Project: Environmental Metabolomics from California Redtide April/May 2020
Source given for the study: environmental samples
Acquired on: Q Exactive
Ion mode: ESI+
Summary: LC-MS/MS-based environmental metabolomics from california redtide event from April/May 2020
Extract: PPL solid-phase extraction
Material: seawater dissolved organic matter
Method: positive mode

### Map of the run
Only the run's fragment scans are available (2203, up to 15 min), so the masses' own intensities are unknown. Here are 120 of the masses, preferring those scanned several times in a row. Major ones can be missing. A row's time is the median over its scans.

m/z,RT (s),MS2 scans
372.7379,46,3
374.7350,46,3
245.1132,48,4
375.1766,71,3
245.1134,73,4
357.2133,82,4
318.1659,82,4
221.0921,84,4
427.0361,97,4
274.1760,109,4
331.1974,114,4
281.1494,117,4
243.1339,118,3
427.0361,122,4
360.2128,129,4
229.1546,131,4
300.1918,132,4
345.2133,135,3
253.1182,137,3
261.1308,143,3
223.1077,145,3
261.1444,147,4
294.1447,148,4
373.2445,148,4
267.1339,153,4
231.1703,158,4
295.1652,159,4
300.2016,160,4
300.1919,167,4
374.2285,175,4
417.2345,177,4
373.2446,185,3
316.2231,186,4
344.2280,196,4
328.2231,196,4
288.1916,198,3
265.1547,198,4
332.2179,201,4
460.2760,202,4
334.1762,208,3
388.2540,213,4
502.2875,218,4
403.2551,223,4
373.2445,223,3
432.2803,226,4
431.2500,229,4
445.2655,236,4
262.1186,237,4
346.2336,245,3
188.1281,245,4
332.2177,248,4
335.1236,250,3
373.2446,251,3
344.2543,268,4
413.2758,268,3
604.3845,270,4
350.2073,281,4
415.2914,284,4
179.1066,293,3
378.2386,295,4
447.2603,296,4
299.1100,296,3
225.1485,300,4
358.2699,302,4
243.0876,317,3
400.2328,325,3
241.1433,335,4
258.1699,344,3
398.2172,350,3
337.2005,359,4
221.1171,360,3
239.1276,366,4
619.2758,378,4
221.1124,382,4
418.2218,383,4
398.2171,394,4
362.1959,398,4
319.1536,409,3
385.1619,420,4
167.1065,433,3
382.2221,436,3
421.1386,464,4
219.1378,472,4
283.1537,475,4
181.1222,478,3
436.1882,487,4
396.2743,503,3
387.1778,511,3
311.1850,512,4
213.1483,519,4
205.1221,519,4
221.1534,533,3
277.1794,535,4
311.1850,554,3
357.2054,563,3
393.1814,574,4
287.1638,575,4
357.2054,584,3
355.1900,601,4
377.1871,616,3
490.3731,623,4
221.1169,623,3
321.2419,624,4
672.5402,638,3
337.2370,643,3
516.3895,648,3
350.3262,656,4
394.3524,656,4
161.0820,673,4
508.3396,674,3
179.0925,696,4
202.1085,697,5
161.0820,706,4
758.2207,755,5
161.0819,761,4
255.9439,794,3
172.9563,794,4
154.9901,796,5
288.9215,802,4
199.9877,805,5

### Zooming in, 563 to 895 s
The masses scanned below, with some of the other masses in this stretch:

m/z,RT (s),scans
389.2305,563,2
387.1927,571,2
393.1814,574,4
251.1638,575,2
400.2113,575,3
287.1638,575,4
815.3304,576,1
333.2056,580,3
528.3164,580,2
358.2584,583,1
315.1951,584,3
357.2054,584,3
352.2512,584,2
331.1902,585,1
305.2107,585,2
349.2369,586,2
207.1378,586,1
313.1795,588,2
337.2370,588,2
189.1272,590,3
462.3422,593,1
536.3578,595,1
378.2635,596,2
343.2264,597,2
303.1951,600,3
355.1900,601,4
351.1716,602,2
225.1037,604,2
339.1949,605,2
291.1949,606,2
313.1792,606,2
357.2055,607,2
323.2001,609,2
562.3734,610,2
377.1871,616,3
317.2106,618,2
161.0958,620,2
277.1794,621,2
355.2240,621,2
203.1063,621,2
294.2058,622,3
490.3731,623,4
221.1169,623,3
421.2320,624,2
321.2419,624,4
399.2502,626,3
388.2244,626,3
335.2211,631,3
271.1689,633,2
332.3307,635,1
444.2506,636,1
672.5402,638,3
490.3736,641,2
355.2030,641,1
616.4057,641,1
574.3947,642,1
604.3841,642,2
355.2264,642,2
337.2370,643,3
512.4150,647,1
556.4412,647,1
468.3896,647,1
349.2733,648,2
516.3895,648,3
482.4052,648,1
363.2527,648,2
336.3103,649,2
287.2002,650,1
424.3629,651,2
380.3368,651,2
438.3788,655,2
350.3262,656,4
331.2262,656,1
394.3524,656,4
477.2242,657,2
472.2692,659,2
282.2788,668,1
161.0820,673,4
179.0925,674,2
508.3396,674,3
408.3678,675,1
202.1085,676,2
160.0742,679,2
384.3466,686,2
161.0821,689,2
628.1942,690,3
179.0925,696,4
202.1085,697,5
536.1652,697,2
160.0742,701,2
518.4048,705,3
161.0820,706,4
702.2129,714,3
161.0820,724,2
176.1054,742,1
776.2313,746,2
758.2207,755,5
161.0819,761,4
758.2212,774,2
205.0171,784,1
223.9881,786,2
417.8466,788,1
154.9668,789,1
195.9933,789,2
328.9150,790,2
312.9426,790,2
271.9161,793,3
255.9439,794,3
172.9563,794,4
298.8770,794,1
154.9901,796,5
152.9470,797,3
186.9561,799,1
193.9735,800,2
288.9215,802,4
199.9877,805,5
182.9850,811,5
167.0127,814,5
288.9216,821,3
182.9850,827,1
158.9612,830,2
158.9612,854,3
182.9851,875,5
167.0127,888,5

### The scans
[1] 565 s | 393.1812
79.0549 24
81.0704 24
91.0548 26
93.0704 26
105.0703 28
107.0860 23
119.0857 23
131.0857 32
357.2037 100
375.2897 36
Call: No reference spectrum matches. No confident formula. Small ions: 131.0857 C10H11+, 119.0857 C9H11+, 107.0860 C8H11+, 105.0703 C8H9+, 93.0704 C7H9+, 91.0548 C7H7+, 81.0704 C6H9+, 79.0549 C6H7+.

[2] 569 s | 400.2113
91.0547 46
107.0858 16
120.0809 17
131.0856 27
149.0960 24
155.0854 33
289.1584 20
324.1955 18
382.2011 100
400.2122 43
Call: Composition C23H30NO5+; not identified further.
Peak formulas, by exact mass: 91.0547 C7H7+ | 107.0858 C8H11+ | 120.0809 C8H10N+ | 131.0856 C10H11+ | 149.0960 C10H13O+ | 155.0854 C12H11+ | 289.1584 C21H21O+ | 324.1955 C21H26NO2+ | 382.2011 C23H28NO4+ | 400.2122 precursor

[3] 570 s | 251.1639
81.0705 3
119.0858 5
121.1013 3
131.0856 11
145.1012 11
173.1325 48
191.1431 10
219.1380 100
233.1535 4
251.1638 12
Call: Likely formula C15H22O3 ([M+H]+, ion C15H23O3+).
Peak formulas, by exact mass: 119.0858 C9H11+ | 131.0856 C10H11+ | 145.1012 C11H13+ | 173.1325 C13H17+ | 191.1431 C13H19O+ | 219.1380 C14H19O2+ | 233.1535 C15H21O2+ | 251.1638 precursor
Chance of each structure for C15H22O3 [M+H]+: C=C1C2CCC(C)(C)C1CCC(=O)C2C(=O)OC, p=6% | 3-(2-adamantyl)-2-(methoxymethyl)prop-2-enoic acid, COCC(=CC1C2CC3CC(C2)CC1C3)C(=O)O, p=4% | something else, p=90%

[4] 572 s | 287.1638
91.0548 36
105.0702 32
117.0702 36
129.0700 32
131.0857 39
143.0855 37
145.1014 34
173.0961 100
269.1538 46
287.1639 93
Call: Composition C18H23O3+; not identified further.
Peak formulas, by exact mass: 91.0548 C7H7+ | 105.0702 C8H9+ | 117.0702 C9H9+ | 129.0700 C10H9+ | 131.0857 C10H11+ | 143.0855 C11H11+ | 145.1014 C11H13+ | 173.0961 C12H13O+ | 269.1538 C18H21O2+ | 287.1639 precursor

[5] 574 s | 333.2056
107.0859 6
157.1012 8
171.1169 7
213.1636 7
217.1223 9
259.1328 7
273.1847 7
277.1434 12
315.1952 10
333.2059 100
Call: Likely formula C20H28O4 ([M+H]+, ion C20H29O4+).
Peak formulas, by exact mass: 107.0859 C8H11+ | 157.1012 C12H13+ | 171.1169 C13H15+ | 213.1636 C16H21+ | 217.1223 C14H17O2+ | 259.1328 C16H19O3+ | 273.1847 C18H25O2+ | 277.1434 C16H21O4+ | 315.1952 C20H27O3+ | 333.2059 precursor

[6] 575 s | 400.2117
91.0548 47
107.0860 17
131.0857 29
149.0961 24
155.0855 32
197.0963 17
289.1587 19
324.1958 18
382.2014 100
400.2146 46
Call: Composition C23H30NO5+; not identified further.
Peak formulas, by exact mass: 91.0548 C7H7+ | 107.0860 C8H11+ | 131.0857 C10H11+ | 149.0961 C10H13O+ | 155.0855 C12H11+ | 197.0963 C14H13O+ | 289.1587 C21H21O+ | 324.1958 C21H26NO2+ | 382.2014 C23H28NO4+ | 400.2146 precursor

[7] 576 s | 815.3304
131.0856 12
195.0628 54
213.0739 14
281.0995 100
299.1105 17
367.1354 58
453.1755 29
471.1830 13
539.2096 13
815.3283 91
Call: Likely CC(O)CC(=O)OC(C)CC(=O)OC(C)CC(=O)OC(C)CC(=O)OC(C)CC(=O)OC(C)CC(=O)OC(C)CC(=O)OC(C)CC(=O)OC(C)CC(=O)O (C36H56O19, [M+Na]+).
Peak formulas, by exact mass: 131.0856 C10H11+ | 195.0628 C8H12NaO4+ | 213.0739 C8H14NaO5+ | 281.0995 C12H18NaO6+ | 299.1105 C12H20NaO7+ | 453.1755 C22H29O10+ | 471.1830 C20H32NaO11+ | 539.2096 C24H36NaO12+ | 815.3283 precursor
Chance of each structure for C36H56O19 [M+Na]+: CC(O)CC(=O)OC(C)CC(=O)OC(C)CC(=O)OC(C)CC(=O)OC(C)CC(=O)OC(C)CC(=O)OC(C)CC(=O)OC(C)CC(=O)OC(C)CC(=O)O, p=77% | something else, p=23%

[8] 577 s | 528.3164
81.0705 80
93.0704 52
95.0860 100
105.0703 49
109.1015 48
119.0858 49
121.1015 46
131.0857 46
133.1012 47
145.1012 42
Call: Ion formula probably C27H46NO9+.
Peak formulas, by exact mass: 81.0705 C6H9+ | 93.0704 C7H9+ | 95.0860 C7H11+ | 105.0703 C8H9+ | 109.1015 C8H13+ | 119.0858 C9H11+ | 121.1015 C9H13+ | 131.0857 C10H11+ | 133.1012 C10H13+ | 145.1012 C11H13+

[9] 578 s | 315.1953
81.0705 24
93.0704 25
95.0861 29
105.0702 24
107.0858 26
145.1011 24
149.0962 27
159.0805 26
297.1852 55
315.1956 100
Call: Composition C20H27O3+; not identified further.
Peak formulas, by exact mass: 81.0705 C6H9+ | 93.0704 C7H9+ | 95.0861 C7H11+ | 105.0702 C8H9+ | 107.0858 C8H11+ | 145.1011 C11H13+ | 149.0962 C10H13O+ | 159.0805 C11H11O+ | 297.1852 C20H25O2+ | 315.1956 precursor

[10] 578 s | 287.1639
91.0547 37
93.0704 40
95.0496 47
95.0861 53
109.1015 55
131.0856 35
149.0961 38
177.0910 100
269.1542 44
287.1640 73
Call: Composition C18H23O3+; not identified further.
Peak formulas, by exact mass: 91.0547 C7H7+ | 93.0704 C7H9+ | 95.0496 C6H7O+ | 95.0861 C7H11+ | 109.1015 C8H13+ | 131.0856 C10H11+ | 149.0961 C10H13O+ | 177.0910 C11H13O2+ | 269.1542 C18H21O2+ | 287.1640 precursor

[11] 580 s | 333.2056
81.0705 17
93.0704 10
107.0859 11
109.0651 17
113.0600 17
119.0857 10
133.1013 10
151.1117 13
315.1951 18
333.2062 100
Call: Composition C20H29O4+; not identified further.
Peak formulas, by exact mass: 81.0705 C6H9+ | 93.0704 C7H9+ | 107.0859 C8H11+ | 109.0651 C7H9O+ | 113.0600 C6H9O2+ | 119.0857 C9H11+ | 133.1013 C10H13+ | 151.1117 C10H15O+ | 315.1951 C20H27O3+ | 333.2062 precursor

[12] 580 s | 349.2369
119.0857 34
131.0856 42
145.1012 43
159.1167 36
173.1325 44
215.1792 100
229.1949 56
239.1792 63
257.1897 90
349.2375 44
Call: Composition C21H33O4+; not identified further.
Peak formulas, by exact mass: 119.0857 C9H11+ | 131.0856 C10H11+ | 145.1012 C11H13+ | 159.1167 C12H15+ | 173.1325 C13H17+ | 215.1792 C16H23+ | 229.1949 C17H25+ | 239.1792 C18H23+ | 257.1897 C18H25O+ | 349.2375 precursor

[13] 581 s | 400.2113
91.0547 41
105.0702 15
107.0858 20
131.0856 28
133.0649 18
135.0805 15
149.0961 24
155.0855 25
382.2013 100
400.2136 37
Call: Composition C23H30NO5+; not identified further.
Peak formulas, by exact mass: 91.0547 C7H7+ | 105.0702 C8H9+ | 107.0858 C8H11+ | 131.0856 C10H11+ | 133.0649 C9H9O+ | 135.0805 C9H11O+ | 149.0961 C10H13O+ | 155.0855 C12H11+ | 382.2013 C23H28NO4+ | 400.2136 precursor

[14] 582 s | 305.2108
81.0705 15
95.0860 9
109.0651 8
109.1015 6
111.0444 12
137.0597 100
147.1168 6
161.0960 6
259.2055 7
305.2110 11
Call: Composition C19H29O3+; not identified further.
Peak formulas, by exact mass: 81.0705 C6H9+ | 95.0860 C7H11+ | 109.0651 C7H9O+ | 109.1015 C8H13+ | 111.0444 C6H7O2+ | 137.0597 C8H9O2+ | 147.1168 C11H15+ | 161.0960 C11H13O+ | 259.2055 C18H27O+ | 305.2110 precursor

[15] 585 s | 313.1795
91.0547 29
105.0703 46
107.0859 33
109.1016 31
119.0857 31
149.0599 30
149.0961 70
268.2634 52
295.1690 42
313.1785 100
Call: Composition C20H25O3+; not identified further.
Peak formulas, by exact mass: 91.0547 C7H7+ | 105.0703 C8H9+ | 107.0859 C8H11+ | 109.1016 C8H13+ | 119.0857 C9H11+ | 149.0599 C9H9O2+ | 149.0961 C10H13O+ | 295.1690 C20H23O2+ | 313.1785 precursor

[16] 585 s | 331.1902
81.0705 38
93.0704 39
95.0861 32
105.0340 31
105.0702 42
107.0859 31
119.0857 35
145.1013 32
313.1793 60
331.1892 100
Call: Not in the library, but it fragments like 4-Androsten-11beta-ol-3,17-dione (CC12CC(O)C3C(CC=C4CC(=O)CCC43C)C1CCC2=O) offset by +27.9949 = +CO. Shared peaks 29, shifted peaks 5. Likely C20H26O4, observed as [M+H]+. Treat the relationship as a lead only.
Peak formulas, by exact mass: 81.0705 C6H9+ | 93.0704 C7H9+ | 95.0861 C7H11+ | 105.0340 C7H5O+ | 105.0702 C8H9+ | 107.0859 C8H11+ | 119.0857 C9H11+ | 145.1013 C11H13+ | 331.1892 precursor

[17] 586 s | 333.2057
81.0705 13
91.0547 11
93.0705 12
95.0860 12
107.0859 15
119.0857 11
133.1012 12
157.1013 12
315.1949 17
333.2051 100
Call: Composition C20H29O4+; not identified further.
Peak formulas, by exact mass: 81.0705 C6H9+ | 91.0547 C7H7+ | 93.0705 C7H9+ | 95.0860 C7H11+ | 107.0859 C8H11+ | 119.0857 C9H11+ | 133.1012 C10H13+ | 157.1013 C12H13+ | 315.1949 C20H27O3+ | 333.2051 precursor

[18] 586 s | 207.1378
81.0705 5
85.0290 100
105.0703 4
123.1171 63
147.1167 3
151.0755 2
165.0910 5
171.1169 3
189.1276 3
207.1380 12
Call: Composition C13H19O2+; not identified further.
Peak formulas, by exact mass: 81.0705 C6H9+ | 85.0290 C4H5O2+ | 123.1171 C9H15+ | 165.0910 C10H13O2+ | 207.1380 precursor

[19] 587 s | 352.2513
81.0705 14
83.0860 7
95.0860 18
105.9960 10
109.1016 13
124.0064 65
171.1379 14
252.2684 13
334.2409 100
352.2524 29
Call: Likely formula C17H37NO4S ([M+H]+, ion C17H38NO4S+).
Peak formulas, by exact mass: 81.0705 C6H9+ | 83.0860 C6H11+ | 95.0860 C7H11+ | 105.9960 C2H4NO2S+ | 109.1016 C8H13+ | 124.0064 C2H6NO3S+ | 171.1379 C10H19O2+ | 252.2684 C17H34N+ | 334.2409 C17H36NO3S+ | 352.2524 precursor

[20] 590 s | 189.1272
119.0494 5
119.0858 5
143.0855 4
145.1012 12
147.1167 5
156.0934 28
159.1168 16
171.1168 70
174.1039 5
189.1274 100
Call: Composition C13H17O+; not identified further.
Peak formulas, by exact mass: 119.0494 C8H7O+ | 119.0858 C9H11+ | 143.0855 C11H11+ | 145.1012 C11H13+ | 147.1167 C11H15+ | 156.0934 C12H12+• | 159.1168 C12H15+ | 171.1168 C13H15+ | 189.1274 precursor

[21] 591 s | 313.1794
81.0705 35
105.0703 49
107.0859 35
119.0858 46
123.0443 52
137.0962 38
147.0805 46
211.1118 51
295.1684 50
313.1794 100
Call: Composition C20H25O3+; not identified further.
Peak formulas, by exact mass: 81.0705 C6H9+ | 105.0703 C8H9+ | 107.0859 C8H11+ | 119.0858 C9H11+ | 123.0443 C7H7O2+ | 137.0962 C9H13O+ | 147.0805 C10H11O+ | 211.1118 C15H15O+ | 313.1794 precursor

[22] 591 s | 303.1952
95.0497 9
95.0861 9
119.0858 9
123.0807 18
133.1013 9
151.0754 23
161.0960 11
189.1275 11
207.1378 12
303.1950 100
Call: Composition C19H27O3+; not identified further.
Peak formulas, by exact mass: 95.0497 C6H7O+ | 95.0861 C7H11+ | 119.0858 C9H11+ | 123.0807 C8H11O+ | 133.1013 C10H13+ | 151.0754 C9H11O2+ | 161.0960 C11H13O+ | 189.1275 C13H17O+ | 207.1378 C13H19O2+ | 303.1950 precursor

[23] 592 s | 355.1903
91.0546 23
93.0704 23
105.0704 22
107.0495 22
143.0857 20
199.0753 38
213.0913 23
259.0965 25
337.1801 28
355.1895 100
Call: Composition C22H27O4+; not identified further.
Peak formulas, by exact mass: 91.0546 C7H7+ | 93.0704 C7H9+ | 105.0704 C8H9+ | 107.0495 C7H7O+ | 143.0857 C11H11+ | 199.0753 C13H11O2+ | 213.0913 C14H13O2+ | 259.0965 C15H15O4+ | 337.1801 C22H25O3+ | 355.1895 precursor

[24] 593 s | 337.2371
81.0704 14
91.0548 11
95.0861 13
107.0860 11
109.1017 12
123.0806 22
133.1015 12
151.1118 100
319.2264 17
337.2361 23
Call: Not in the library, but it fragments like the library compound (CC1=CC(=O)C(=O)C(C)CC(CO)C(C)CC2C=C(C)C2CC1) offset by +18.0106 = +H2O. (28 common, 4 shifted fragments) Ion formula C20H33O4+. Treat the relationship as a lead only.
Peak formulas, by exact mass: 81.0704 C6H9+ | 91.0548 C7H7+ | 95.0861 C7H11+ | 107.0860 C8H11+ | 109.1017 C8H13+ | 123.0806 C8H11O+ | 133.1015 C10H13+ | 151.1118 C10H15O+ | 337.2361 precursor

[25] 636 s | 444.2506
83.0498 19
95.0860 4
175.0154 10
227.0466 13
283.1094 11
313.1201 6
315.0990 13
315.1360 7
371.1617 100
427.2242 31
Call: Likely formula C22H35O6P ([M+NH4]+, ion C22H39NO6P+).
Peak formulas, by exact mass: 83.0498 C5H7O+ | 95.0860 C7H11+ | 175.0154 C6H8O4P+ | 227.0466 C10H12O4P+ | 283.1094 C14H20O4P+ | 313.1201 C15H22O5P+ | 315.0990 C14H20O6P+ | 315.1360 C15H24O5P+ | 371.1617 C18H28O6P+ | 427.2242 C22H36O6P+
Chance of each structure for C22H35O6P [M+NH4]+: CC1(C)OCC2(CO1)COP(=O)(Oc1ccc(C(C)(C)C)cc1C(C)(C)C)OC2 (in silico), p=12% | something else, p=88%

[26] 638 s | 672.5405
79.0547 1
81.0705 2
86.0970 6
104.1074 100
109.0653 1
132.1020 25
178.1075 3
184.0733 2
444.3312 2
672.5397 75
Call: Likely formula C38H73NO8 ([M+H]+, ion C38H74NO8+).
Peak formulas, by exact mass: 86.0970 C5H12N+ | 104.1074 C5H14NO+ | 132.1020 C6H14NO2+ | 672.5397 precursor

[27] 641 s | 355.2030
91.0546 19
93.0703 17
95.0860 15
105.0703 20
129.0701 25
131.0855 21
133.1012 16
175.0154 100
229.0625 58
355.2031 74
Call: Likely formula C19H31O4P ([M+H]+, ion C19H32O4P+). A better scan would help confirm this.
Peak formulas, by exact mass: 91.0546 C7H7+ | 93.0703 C7H9+ | 95.0860 C7H11+ | 105.0703 C8H9+ | 129.0701 C10H9+ | 131.0855 C10H11+ | 133.1012 C10H13+ | 175.0154 C6H8O4P+ | 229.0625 C10H14O4P+ | 355.2031 precursor

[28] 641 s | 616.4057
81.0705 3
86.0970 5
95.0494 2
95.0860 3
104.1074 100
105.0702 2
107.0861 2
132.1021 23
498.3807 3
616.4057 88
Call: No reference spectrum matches. Formula candidates: C32H58NO10+ 0.71. Small ions: 132.1021 C6H14NO2+, 104.1074 C5H14NO+.

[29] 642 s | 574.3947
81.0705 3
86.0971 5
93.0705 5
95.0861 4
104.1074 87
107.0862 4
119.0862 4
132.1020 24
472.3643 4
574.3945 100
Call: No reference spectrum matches. Formula candidates: C30H56NO9+ 0.79. Assuming C30H56NO9+: fragment formulas: 472.3643 C26H50NO6+, 119.0862 C9H11+, 107.0862 C8H11+, 95.0861 C7H11+, 93.0705 C7H9+.

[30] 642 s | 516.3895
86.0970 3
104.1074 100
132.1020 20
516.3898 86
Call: [M+H]+ of C28H53NO7; a weak lead is LDGCC 18:1, CCCCCCCCC=CCCCCCCCC(=O)OCC(O)COC(OCC[N+](C)(C)C)C(=O)[O-] or something close to it.
Peak formulas, by exact mass: 104.1074 C5H14NO+ | 132.1020 C6H14NO2+ | 516.3898 precursor

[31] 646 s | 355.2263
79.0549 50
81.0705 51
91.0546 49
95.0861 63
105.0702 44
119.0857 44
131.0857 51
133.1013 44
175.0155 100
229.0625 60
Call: Composition C23H31O3+; not identified further.
Peak formulas, by exact mass: 79.0549 C6H7+ | 81.0705 C6H9+ | 91.0546 C7H7+ | 95.0861 C7H11+ | 105.0702 C8H9+ | 119.0857 C9H11+ | 131.0857 C10H11+ | 133.1013 C10H13+

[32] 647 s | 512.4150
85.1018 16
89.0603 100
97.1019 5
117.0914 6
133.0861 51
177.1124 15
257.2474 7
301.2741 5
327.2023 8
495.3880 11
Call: [M+NH4]+ of C26H54O8; a weak lead is Dodecylheptaglycol, CCCCCCCCCCCCOCCOCCOCCOCCOCCOCCOCCO or something close to it.
Peak formulas, by exact mass: 85.1018 C6H13+ | 89.0603 C4H9O2+ | 97.1019 C7H13+ | 117.0914 C6H13O2+ | 133.0861 C6H13O3+ | 177.1124 C8H17O4+ | 257.2474 C16H33O2+ | 327.2023 C14H31O8+ | 495.3880 C26H55O8+

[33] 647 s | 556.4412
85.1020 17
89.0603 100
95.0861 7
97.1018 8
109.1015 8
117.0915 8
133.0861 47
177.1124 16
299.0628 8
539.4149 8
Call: [M+NH4]+ of C28H58O9; a weak lead is Octaethylene glycol monododecyl ether, CCCCCCCCCCCCOCCOCCOCCOCCOCCOCCOCCOCCO or something close to it.
Peak formulas, by exact mass: 85.1020 C6H13+ | 89.0603 C4H9O2+ | 95.0861 C7H11+ | 97.1018 C7H13+ | 109.1015 C8H13+ | 117.0915 C6H13O2+ | 133.0861 C6H13O3+ | 177.1124 C8H17O4+ | 539.4149 C28H59O9+

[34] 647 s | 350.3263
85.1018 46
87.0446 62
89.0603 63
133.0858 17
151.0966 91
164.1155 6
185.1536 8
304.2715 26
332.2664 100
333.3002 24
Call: Likely formula C19H40O4 ([M+NH4]+, ion C19H44NO4+).
Peak formulas, by exact mass: 85.1018 C6H13+ | 87.0446 C4H7O2+ | 151.0966 C6H15O4+ | 185.1536 C11H21O2+ | 333.3002 C19H41O4+
Chance of each structure for C19H40O4 [M+NH4]+: 2-[2-(2-tridecoxyethoxy)ethoxy]ethanol, CCCCCCCCCCCCCOCCOCCOCCO, p=45% | 2-[2-[2-(11-methyldodecoxy)ethoxy]ethoxy]ethanol, CC(C)CCCCCCCCCCOCCOCCOCCO, p=4% | something else, p=51%

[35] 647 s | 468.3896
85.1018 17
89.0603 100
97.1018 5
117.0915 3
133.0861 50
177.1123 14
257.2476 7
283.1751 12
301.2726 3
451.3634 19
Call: Likely formula C24H50O7 ([M+NH4]+, ion C24H54NO7+).
Peak formulas, by exact mass: 85.1018 C6H13+ | 97.1018 C7H13+ | 257.2476 C16H33O2+ | 283.1751 C12H27O7+ | 451.3634 C24H51O7+
Chance of each structure for C24H50O7 [M+NH4]+: Hexaethylene glycol monododecyl ether, CCCCCCCCCCCCOCCOCCOCCOCCOCCOCCO, p=38% | CCCCCCCCCCC(C)OCCOCCOCCOCCOCCOCCO (in silico), p=5% | something else, p=57%

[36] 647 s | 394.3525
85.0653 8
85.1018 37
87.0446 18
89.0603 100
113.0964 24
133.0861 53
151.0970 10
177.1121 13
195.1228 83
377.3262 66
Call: Likely formula C21H44O5 ([M+NH4]+, ion C21H48NO5+).
Peak formulas, by exact mass: 85.0653 C5H9O+ | 85.1018 C6H13+ | 87.0446 C4H7O2+ | 113.0964 C7H13O+ | 151.0970 C6H15O4+ | 195.1228 C8H19O5+ | 377.3262 C21H45O5+
Chance of each structure for C21H44O5 [M+NH4]+: 2-[2-[2-(2-tridecoxyethoxy)ethoxy]ethoxy]ethanol, CCCCCCCCCCCCCOCCOCCOCCOCCO, p=13% | 2-[2-[2-(2-tridecan-7-yloxyethoxy)ethoxy]ethoxy]ethanol, CCCCCCC(CCCCCC)OCCOCCOCCOCCO, p=6% | CCCCCCCCCCCC(C)OCCOCCOCCOCCO (in silico), p=4% | something else, p=77%

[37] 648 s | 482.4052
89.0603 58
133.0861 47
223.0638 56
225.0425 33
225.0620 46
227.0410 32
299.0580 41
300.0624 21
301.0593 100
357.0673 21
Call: Likely formula C25H52O7 ([M+NH4]+, ion C25H56NO7+).

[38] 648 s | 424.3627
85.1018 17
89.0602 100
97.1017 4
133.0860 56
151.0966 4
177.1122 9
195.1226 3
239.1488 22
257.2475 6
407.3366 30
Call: [M+NH4]+ of C22H46O6; probably Laureth-5, CCCCCCCCCCCCOCCOCCOCCOCCOCCO or a near isomer.
Peak formulas, by exact mass: 85.1018 C6H13+ | 97.1017 C7H13+ | 239.1488 C10H23O6+ | 407.3366 C22H47O6+

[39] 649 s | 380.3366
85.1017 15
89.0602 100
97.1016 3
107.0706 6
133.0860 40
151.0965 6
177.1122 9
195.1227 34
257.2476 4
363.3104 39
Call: [M+NH4]+ of C20H42O5; probably 3,6,9,12-Tetraoxatetracosan-1-ol, CCCCCCCCCCCCOCCOCCOCCOCCO or a near isomer. Class: Organooxygen compounds.
Peak formulas, by exact mass: 85.1017 C6H13+ | 107.0706 C4H11O3+ | 151.0965 C6H15O4+ | 195.1227 C8H19O5+ | 363.3104 C20H43O5+

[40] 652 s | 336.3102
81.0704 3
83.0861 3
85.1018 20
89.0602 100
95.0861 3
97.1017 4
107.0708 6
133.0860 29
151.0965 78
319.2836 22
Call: [M+NH4]+ of C18H38O4; probably Triethylene Glycol Monododecyl Ether, CCCCCCCCCCCCOCCOCCOCCO or a near isomer.
Peak formulas, by exact mass: 85.1018 C6H13+ | 107.0708 C4H11O3+ | 151.0965 C6H15O4+ | 319.2836 C18H39O4+

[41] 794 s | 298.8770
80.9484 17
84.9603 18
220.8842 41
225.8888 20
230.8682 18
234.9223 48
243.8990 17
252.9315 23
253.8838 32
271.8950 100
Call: Likely inorganic or metal-containing ion.

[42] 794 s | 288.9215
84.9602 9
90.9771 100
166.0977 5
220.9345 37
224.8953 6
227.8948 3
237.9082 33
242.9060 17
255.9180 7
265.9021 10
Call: Likely inorganic or metal-containing ion.

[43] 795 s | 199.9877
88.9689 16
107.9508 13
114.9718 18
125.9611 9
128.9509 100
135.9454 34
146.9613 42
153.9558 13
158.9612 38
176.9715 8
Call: Likely inorganic or metal-containing ion.

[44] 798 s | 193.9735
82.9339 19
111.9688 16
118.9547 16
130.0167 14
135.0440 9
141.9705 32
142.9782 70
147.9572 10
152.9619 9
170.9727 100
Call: Likely inorganic or metal-containing ion. A better scan would help confirm this.

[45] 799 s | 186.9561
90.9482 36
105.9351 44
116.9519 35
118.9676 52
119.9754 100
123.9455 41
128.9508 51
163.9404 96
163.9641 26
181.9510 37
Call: Likely inorganic or metal-containing ion.

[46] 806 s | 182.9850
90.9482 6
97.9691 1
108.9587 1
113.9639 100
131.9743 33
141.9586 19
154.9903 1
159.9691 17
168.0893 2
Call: Likely inorganic or metal-containing ion.

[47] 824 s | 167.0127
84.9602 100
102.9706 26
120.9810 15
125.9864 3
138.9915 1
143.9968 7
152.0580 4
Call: Likely inorganic or metal-containing ion.

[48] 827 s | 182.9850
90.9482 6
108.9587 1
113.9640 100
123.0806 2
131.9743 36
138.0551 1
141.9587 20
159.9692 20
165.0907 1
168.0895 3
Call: Likely inorganic or metal-containing ion.

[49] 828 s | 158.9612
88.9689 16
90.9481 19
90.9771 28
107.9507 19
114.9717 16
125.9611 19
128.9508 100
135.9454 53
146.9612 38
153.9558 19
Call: Likely inorganic or metal-containing ion.

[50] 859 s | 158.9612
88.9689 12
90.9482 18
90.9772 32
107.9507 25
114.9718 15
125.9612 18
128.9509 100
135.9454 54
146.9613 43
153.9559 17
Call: Likely inorganic or metal-containing ion.

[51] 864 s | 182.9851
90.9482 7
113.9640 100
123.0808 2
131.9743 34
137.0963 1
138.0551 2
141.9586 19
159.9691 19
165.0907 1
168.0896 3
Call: Likely inorganic or metal-containing ion.

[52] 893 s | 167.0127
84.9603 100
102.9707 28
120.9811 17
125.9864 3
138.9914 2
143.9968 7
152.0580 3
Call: Likely inorganic or metal-containing ion.

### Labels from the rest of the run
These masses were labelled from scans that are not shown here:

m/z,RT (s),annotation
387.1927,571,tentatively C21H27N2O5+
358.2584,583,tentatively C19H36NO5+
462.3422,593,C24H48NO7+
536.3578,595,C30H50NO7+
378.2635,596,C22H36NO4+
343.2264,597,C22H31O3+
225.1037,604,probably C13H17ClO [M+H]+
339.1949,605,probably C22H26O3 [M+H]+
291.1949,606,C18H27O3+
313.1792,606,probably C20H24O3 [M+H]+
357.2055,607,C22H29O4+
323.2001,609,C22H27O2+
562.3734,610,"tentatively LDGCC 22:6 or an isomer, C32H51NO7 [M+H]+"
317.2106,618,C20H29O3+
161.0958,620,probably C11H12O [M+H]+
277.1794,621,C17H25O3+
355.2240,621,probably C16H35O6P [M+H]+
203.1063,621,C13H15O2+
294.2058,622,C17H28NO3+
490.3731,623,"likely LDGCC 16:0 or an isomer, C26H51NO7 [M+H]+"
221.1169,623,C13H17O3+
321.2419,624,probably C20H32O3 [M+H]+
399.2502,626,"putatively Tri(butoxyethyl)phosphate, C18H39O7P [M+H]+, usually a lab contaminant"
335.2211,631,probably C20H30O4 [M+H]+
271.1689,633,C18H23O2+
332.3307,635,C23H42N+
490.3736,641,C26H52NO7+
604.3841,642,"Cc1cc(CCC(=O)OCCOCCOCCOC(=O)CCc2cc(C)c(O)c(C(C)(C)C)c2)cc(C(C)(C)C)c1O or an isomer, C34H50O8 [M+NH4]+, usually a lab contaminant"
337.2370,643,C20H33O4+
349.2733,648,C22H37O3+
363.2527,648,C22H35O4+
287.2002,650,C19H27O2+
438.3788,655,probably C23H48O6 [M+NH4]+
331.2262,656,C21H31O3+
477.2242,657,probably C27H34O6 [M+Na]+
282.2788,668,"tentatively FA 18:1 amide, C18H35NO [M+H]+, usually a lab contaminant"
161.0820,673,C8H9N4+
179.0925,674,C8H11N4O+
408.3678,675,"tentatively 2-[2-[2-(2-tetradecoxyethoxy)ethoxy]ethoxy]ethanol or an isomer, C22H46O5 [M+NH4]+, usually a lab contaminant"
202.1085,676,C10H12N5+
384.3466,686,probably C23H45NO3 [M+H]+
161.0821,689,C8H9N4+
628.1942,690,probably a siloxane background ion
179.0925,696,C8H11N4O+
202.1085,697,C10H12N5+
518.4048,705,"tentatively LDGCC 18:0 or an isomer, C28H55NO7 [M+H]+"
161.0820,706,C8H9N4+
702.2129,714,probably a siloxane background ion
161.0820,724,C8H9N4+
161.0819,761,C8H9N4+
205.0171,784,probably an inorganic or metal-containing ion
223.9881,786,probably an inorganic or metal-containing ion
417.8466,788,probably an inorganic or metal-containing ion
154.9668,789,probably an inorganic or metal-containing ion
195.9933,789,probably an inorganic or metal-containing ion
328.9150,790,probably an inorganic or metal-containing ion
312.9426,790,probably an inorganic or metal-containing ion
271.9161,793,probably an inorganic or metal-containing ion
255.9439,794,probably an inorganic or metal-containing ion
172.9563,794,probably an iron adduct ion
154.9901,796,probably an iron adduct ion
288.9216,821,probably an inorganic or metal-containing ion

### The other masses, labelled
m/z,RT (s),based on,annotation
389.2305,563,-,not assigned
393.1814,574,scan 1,not assigned
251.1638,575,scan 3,probably C15H22O3 [M+H]+
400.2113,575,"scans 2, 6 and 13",C23H30NO5+
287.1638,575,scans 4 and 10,C18H23O3+
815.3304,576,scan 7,"likely CC(O)CC(=O)OC(C)CC(=O)OC(C)CC(=O)OC(C)CC(=O)OC(C)CC(=O)OC(C)CC(=O)OC(C)CC(=O)OC(C)CC(=O)OC(C)CC(=O)O, C36H56O19 [M+Na]+, usually a lab contaminant"
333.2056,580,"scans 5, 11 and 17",probably C20H28O4 [M+H]+
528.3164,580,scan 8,tentatively C27H46NO9+
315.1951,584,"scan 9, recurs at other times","C20H27O3+ (perhaps background, or a peak's tail)"
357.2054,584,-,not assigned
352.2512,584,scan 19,probably C17H37NO4S [M+H]+
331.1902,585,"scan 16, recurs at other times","probably C20H26O4 [M+H]+ (perhaps background, or a peak's tail)"
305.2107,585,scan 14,C19H29O3+
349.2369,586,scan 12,C21H33O4+
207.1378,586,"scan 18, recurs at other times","C13H19O2+ (perhaps background, or a peak's tail)"
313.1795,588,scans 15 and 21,C20H25O3+
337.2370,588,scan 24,C20H33O4+
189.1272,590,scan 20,C13H17O+
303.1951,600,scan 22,C19H27O3+
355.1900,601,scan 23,C22H27O4+
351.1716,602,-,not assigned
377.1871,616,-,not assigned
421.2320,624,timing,"probably [M+Na]+ of the molecule that gives 399.2502 (putatively Tri(butoxyethyl)phosphate), usually a lab contaminant"
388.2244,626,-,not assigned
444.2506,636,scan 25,probably C22H35O6P [M+NH4]+
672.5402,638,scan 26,probably C38H73NO8 [M+H]+
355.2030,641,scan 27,probably C19H31O4P [M+H]+
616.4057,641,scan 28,not assigned
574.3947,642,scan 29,not assigned
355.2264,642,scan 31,C23H31O3+
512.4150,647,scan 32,"tentatively Dodecylheptaglycol or an isomer, C26H54O8 [M+NH4]+, usually a lab contaminant"
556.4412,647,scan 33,"tentatively Octaethylene glycol monododecyl ether or an isomer, C28H58O9 [M+NH4]+, usually a lab contaminant"
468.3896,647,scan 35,"probably C24H50O7 [M+NH4]+, in a PEG-type series, so probably a contaminant"
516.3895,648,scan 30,"tentatively LDGCC 18:1 or an isomer, C28H53NO7 [M+H]+"
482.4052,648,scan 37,probably C25H52O7 [M+NH4]+
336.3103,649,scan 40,"likely Triethylene Glycol Monododecyl Ether or an isomer, C18H38O4 [M+NH4]+, usually a lab contaminant"
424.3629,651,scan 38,"likely Laureth-5 or an isomer, C22H46O6 [M+NH4]+, usually a lab contaminant"
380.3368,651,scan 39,"likely 3,6,9,12-Tetraoxatetracosan-1-ol or an isomer, C20H42O5 [M+NH4]+, usually a lab contaminant"
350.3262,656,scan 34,probably C19H40O4 [M+NH4]+
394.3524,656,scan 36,probably C21H44O5 [M+NH4]+
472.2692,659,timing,probably [M+NH4]+ of the molecule that gives 477.2242 (C27H34O6)
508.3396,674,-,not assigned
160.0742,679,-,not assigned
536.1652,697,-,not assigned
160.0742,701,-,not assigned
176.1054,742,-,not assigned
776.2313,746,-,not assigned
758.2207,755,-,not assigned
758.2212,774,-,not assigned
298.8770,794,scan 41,probably an inorganic or metal-containing ion
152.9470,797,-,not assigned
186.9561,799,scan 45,probably an inorganic or metal-containing ion
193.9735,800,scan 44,probably an inorganic or metal-containing ion
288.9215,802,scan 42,probably an inorganic or metal-containing ion
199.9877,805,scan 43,probably an inorganic or metal-containing ion
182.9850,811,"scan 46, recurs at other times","probably an inorganic or metal-containing ion (perhaps background, or a peak's tail)"
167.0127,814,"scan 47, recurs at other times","probably an inorganic or metal-containing ion (perhaps background, or a peak's tail)"
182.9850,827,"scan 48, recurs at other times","probably an inorganic or metal-containing ion (perhaps background, or a peak's tail)"
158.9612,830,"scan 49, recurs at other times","probably an inorganic or metal-containing ion (perhaps background, or a peak's tail)"
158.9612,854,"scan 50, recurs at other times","probably an inorganic or metal-containing ion (perhaps background, or a peak's tail)"
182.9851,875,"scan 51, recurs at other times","probably an inorganic or metal-containing ion (perhaps background, or a peak's tail)"
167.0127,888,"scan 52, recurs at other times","probably an inorganic or metal-containing ion (perhaps background, or a peak's tail)"

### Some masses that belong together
- At 626 s, 2 masses probably come from one molecule, putatively Tri(butoxyethyl)phosphate (C18H39O7P), usually a lab contaminant: 399.2502 [M+H]+ and 421.2320 [M+Na]+.
- At 657 s, 2 masses probably come from one molecule, C27H34O6: 477.2242 [M+Na]+ and 472.2692 [M+NH4]+.